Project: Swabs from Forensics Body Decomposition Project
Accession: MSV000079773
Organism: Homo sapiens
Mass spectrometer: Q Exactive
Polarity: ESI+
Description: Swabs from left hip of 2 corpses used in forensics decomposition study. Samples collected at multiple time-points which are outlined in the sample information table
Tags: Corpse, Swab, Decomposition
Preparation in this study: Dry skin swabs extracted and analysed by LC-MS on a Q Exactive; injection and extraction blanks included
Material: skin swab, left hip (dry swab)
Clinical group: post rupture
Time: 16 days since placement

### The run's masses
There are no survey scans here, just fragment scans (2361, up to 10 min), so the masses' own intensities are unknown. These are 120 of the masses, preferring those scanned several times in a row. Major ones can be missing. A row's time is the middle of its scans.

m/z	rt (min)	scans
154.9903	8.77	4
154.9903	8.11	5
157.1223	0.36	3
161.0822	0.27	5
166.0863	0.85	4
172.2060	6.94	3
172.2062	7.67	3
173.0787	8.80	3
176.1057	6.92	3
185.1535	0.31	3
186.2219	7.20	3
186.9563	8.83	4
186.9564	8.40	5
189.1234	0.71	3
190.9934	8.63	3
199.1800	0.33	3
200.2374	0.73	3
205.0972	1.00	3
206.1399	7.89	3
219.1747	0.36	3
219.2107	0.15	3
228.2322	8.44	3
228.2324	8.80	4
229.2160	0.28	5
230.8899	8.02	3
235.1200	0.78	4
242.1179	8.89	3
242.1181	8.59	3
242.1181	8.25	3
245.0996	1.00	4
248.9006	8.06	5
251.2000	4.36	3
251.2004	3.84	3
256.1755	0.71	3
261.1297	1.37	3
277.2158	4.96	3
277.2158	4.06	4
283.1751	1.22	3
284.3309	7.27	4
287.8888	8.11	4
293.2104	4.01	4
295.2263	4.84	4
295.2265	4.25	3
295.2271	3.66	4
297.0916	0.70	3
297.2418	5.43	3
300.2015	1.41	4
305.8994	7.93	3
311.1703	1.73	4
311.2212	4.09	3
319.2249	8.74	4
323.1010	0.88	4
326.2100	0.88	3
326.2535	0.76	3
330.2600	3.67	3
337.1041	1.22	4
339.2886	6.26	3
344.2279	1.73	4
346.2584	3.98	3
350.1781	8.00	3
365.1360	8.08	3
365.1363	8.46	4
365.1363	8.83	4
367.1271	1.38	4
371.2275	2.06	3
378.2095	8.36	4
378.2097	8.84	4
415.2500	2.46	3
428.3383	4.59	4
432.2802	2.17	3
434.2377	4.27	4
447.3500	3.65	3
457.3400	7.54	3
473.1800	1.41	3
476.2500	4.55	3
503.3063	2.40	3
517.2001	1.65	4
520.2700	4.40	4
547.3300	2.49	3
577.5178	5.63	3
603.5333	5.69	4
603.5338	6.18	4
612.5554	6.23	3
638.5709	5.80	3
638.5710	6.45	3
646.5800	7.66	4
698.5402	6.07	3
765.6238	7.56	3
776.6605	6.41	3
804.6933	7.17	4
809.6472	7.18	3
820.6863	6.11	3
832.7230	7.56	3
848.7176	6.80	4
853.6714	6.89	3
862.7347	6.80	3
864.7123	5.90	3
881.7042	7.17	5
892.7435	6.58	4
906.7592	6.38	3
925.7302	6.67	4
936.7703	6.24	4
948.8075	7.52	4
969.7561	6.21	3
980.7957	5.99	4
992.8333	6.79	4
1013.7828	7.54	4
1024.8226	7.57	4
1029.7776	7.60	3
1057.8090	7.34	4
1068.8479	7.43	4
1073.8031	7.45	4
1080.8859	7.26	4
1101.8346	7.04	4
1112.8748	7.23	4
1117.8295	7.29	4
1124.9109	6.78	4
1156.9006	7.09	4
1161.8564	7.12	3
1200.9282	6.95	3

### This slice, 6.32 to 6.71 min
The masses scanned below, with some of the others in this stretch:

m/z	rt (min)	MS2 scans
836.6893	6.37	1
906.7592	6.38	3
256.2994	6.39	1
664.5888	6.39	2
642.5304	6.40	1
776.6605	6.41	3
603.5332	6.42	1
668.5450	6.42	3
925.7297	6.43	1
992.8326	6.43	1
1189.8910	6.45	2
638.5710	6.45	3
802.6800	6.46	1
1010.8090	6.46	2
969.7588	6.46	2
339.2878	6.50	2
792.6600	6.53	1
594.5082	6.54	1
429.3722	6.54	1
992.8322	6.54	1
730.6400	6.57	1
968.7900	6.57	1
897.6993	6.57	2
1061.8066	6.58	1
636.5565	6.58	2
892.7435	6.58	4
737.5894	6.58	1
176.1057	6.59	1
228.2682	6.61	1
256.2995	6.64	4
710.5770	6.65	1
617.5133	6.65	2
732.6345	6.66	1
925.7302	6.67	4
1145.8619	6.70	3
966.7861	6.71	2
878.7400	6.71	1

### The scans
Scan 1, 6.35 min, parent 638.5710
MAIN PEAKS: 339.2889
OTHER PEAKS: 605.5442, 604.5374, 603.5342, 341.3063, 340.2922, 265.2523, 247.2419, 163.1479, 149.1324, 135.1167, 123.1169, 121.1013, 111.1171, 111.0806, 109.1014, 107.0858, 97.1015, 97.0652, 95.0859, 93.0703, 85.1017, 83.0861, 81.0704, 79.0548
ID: The fragments point to diacylglycerol: DG 18:1_18:1, C39H72O5, [M+NH4]+. Chain lengths come from the fragments; sn-positions and double-bond positions are open.

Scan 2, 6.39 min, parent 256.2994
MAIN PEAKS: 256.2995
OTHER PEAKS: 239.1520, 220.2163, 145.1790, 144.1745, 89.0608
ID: The ion is C17H38N+. Confidence 0.99.

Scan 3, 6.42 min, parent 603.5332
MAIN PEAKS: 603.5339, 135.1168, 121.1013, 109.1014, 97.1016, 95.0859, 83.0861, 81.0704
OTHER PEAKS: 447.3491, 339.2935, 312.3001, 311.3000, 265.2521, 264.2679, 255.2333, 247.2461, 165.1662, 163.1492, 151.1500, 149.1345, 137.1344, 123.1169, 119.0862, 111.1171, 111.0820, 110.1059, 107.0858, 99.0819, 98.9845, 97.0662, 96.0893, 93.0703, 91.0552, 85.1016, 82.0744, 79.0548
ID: Elutes with scan 1, and the two masses fit one molecule, C39H72O5, as [M+NH4]+ there and [M+H-H2O]+ here. The ion is then C39H71O4+.

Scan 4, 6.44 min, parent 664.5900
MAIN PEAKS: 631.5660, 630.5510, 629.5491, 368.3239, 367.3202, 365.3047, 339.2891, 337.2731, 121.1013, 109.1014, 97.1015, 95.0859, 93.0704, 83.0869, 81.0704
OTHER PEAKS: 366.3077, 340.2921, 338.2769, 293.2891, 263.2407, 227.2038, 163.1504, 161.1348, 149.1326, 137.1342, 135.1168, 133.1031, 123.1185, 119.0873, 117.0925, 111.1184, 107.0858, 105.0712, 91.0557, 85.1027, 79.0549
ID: diacylglycerol; DG 38:3; C41H74O5; [M+NH4]+.

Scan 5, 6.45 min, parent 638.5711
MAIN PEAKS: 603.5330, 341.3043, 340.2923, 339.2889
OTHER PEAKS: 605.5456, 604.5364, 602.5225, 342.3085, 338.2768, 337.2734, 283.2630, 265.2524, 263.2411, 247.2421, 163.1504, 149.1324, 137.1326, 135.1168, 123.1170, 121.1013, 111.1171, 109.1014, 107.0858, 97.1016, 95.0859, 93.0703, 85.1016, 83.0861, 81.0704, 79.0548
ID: The fragments point to diacylglycerol: DG 18:1_18:1, C39H72O5, [M+NH4]+.

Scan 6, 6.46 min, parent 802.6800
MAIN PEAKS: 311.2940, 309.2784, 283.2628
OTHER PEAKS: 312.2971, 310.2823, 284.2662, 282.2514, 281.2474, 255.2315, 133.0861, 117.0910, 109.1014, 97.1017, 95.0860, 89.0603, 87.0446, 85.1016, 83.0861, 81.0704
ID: Tentative composition C46H92NO9+. Confidence 0.71.
Structure candidates for C46H88O9 [M+NH4]+, most likely first: CCCCCCCCC=CCCCCCCCC(=O)OCCOCCOCCOCCOCCOCCOC(=O)CCCCCCCCCCCCCCC (in silico) (19%); other (81%)

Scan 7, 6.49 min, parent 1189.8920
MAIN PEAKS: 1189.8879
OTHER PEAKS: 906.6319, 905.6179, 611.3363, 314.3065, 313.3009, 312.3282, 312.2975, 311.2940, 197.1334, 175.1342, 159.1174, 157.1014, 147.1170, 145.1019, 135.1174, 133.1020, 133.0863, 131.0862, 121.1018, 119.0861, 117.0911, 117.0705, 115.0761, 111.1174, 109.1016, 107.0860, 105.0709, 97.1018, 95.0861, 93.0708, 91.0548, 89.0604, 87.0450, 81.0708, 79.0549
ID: Small ions: 145.1019 C11H13+, 131.0862 C10H11+, 95.0861 C7H11+, 87.0450 C4H7O2+, 81.0708 C6H9+.

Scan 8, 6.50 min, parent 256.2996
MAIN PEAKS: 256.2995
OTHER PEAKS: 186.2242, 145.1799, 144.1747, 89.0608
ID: The ion is C17H38N+. Confidence 1.00. Class: Organonitrogen compounds.

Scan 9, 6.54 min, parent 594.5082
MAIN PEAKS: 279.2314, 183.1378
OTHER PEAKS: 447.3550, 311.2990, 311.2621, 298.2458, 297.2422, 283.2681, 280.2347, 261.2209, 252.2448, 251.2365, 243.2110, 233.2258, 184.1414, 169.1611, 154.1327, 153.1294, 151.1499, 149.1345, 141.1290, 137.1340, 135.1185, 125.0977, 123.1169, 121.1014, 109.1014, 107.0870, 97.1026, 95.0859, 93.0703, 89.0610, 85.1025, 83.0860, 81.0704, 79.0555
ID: Ion C36H68NO5+, likely [M+NH4]+ of C36H64O5; structure open. Confidence 0.80.

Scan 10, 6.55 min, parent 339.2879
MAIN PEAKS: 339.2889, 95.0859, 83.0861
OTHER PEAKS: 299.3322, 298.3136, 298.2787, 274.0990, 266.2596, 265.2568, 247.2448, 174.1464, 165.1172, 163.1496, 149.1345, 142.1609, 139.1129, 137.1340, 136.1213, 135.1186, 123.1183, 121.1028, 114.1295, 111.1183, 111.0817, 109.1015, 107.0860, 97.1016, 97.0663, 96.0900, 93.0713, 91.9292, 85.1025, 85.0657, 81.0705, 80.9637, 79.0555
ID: The ion is C21H39O3+. May be an in-source fragment. Confidence 0.95.

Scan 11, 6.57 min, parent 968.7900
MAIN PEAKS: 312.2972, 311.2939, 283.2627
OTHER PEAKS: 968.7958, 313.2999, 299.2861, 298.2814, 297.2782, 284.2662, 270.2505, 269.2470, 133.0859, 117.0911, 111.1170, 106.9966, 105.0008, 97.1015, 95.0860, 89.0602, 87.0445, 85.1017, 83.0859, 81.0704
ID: Small ions: 89.0602 C4H9O2+, 85.1017 C6H13+.

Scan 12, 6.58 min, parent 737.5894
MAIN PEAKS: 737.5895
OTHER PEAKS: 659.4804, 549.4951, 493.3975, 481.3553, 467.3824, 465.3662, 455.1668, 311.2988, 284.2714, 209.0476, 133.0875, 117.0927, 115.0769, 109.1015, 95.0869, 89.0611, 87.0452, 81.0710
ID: Small ions: 109.1015 C8H13+, 87.0452 C4H7O2+, 81.0710 C6H9+.

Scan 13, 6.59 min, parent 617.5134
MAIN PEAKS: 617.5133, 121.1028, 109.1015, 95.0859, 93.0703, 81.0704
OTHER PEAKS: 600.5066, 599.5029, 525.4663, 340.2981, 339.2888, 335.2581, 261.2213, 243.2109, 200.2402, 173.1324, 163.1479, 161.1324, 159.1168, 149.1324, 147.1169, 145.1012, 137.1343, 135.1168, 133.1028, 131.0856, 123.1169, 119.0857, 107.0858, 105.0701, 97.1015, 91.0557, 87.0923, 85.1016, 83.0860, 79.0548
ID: Fragments: 95.0859 C7H11+, 93.0703 C7H9+, 81.0704 C6H9+. Tentative composition C39H69O5+. Confidence 0.70.

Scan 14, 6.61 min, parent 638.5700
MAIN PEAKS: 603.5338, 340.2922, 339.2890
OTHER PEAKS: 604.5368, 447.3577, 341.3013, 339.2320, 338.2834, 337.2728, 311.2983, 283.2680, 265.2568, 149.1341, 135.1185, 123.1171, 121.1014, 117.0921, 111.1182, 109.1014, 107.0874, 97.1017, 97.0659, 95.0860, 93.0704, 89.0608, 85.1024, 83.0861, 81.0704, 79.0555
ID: Assigned product ions: 603.5338 C39H71O4+, 339.2890 C21H39O3+. [M+NH4]+ of DG 18:1_18:1, C39H72O5 (rule-based lipid annotation). Double-bond positions are not determined.

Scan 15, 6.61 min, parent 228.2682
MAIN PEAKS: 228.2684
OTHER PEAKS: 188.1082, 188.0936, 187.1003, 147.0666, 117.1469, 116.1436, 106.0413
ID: The ion is C15H34N+. Confidence 0.96. Class: Organonitrogen compounds.

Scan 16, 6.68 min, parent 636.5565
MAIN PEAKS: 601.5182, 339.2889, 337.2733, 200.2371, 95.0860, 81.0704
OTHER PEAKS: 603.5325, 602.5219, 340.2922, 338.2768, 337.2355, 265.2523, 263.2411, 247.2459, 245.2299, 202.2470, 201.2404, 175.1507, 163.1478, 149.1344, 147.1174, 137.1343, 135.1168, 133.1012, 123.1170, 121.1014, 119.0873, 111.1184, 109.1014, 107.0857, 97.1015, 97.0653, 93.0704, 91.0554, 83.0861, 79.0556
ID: The ion is C39H74NO5+. Confidence 1.00. Class: Glycerolipids.

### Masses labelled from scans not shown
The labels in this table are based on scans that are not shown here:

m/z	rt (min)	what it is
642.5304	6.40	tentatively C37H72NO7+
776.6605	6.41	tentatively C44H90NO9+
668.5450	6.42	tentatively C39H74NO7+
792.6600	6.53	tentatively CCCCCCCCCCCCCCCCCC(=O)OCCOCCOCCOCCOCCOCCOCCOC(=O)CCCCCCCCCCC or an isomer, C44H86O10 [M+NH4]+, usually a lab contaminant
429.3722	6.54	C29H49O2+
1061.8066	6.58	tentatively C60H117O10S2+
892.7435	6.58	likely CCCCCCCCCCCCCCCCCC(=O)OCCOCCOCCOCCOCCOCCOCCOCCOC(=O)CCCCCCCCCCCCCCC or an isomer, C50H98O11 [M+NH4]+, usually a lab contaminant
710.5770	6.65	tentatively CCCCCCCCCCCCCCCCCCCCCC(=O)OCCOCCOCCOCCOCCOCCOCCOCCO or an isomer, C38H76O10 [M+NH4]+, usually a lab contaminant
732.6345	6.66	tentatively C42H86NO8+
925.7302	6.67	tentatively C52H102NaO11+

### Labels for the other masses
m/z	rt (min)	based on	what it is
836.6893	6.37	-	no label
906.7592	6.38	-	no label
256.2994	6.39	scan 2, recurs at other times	C17H38N+ (perhaps background, or a peak's tail)
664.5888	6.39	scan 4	DG 38:3, C41H74O5 [M+NH4]+
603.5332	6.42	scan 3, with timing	probably [M+H-H2O]+ of the molecule that gives 638.5710 (DG 18:1_18:1)
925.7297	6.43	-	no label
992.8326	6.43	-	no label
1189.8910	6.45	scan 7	no label
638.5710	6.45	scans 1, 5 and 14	DG 18:1_18:1, C39H72O5 [M+NH4]+
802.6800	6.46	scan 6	tentatively C46H92NO9+
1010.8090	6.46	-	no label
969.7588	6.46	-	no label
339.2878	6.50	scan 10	probably C21H39O3+
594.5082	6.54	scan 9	probably C36H64O5 [M+NH4]+
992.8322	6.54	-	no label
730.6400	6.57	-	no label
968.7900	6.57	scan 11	no label
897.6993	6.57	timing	probably [M+Na]+ of the molecule that gives 892.7435 (C50H98O11), usually a lab contaminant
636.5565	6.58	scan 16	C39H74NO5+
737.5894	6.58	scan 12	no label
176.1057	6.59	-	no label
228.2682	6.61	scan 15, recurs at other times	C15H34N+ (perhaps background, or a peak's tail)
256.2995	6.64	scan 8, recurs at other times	C17H38N+ (perhaps background, or a peak's tail)
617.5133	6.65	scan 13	tentatively C39H69O5+
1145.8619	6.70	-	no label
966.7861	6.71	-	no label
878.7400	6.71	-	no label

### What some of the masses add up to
- At 6.45 min, 2 masses probably come from one molecule, DG 18:1_18:1 (C39H72O5): 638.5710 [M+NH4]+ and 603.5332 [M+H-H2O]+.
- At 6.58 min, 2 masses probably come from one molecule, likely CCCCCCCCCCCCCCCCCC(=O)OCCOCCOCCOCCOCCOCCOCCOCCOC(=O)CCCCCCCCCCCCCCC or an isomer (C50H98O11), usually a lab contaminant: 892.7435 [M+NH4]+ and 897.6993 [M+Na]+.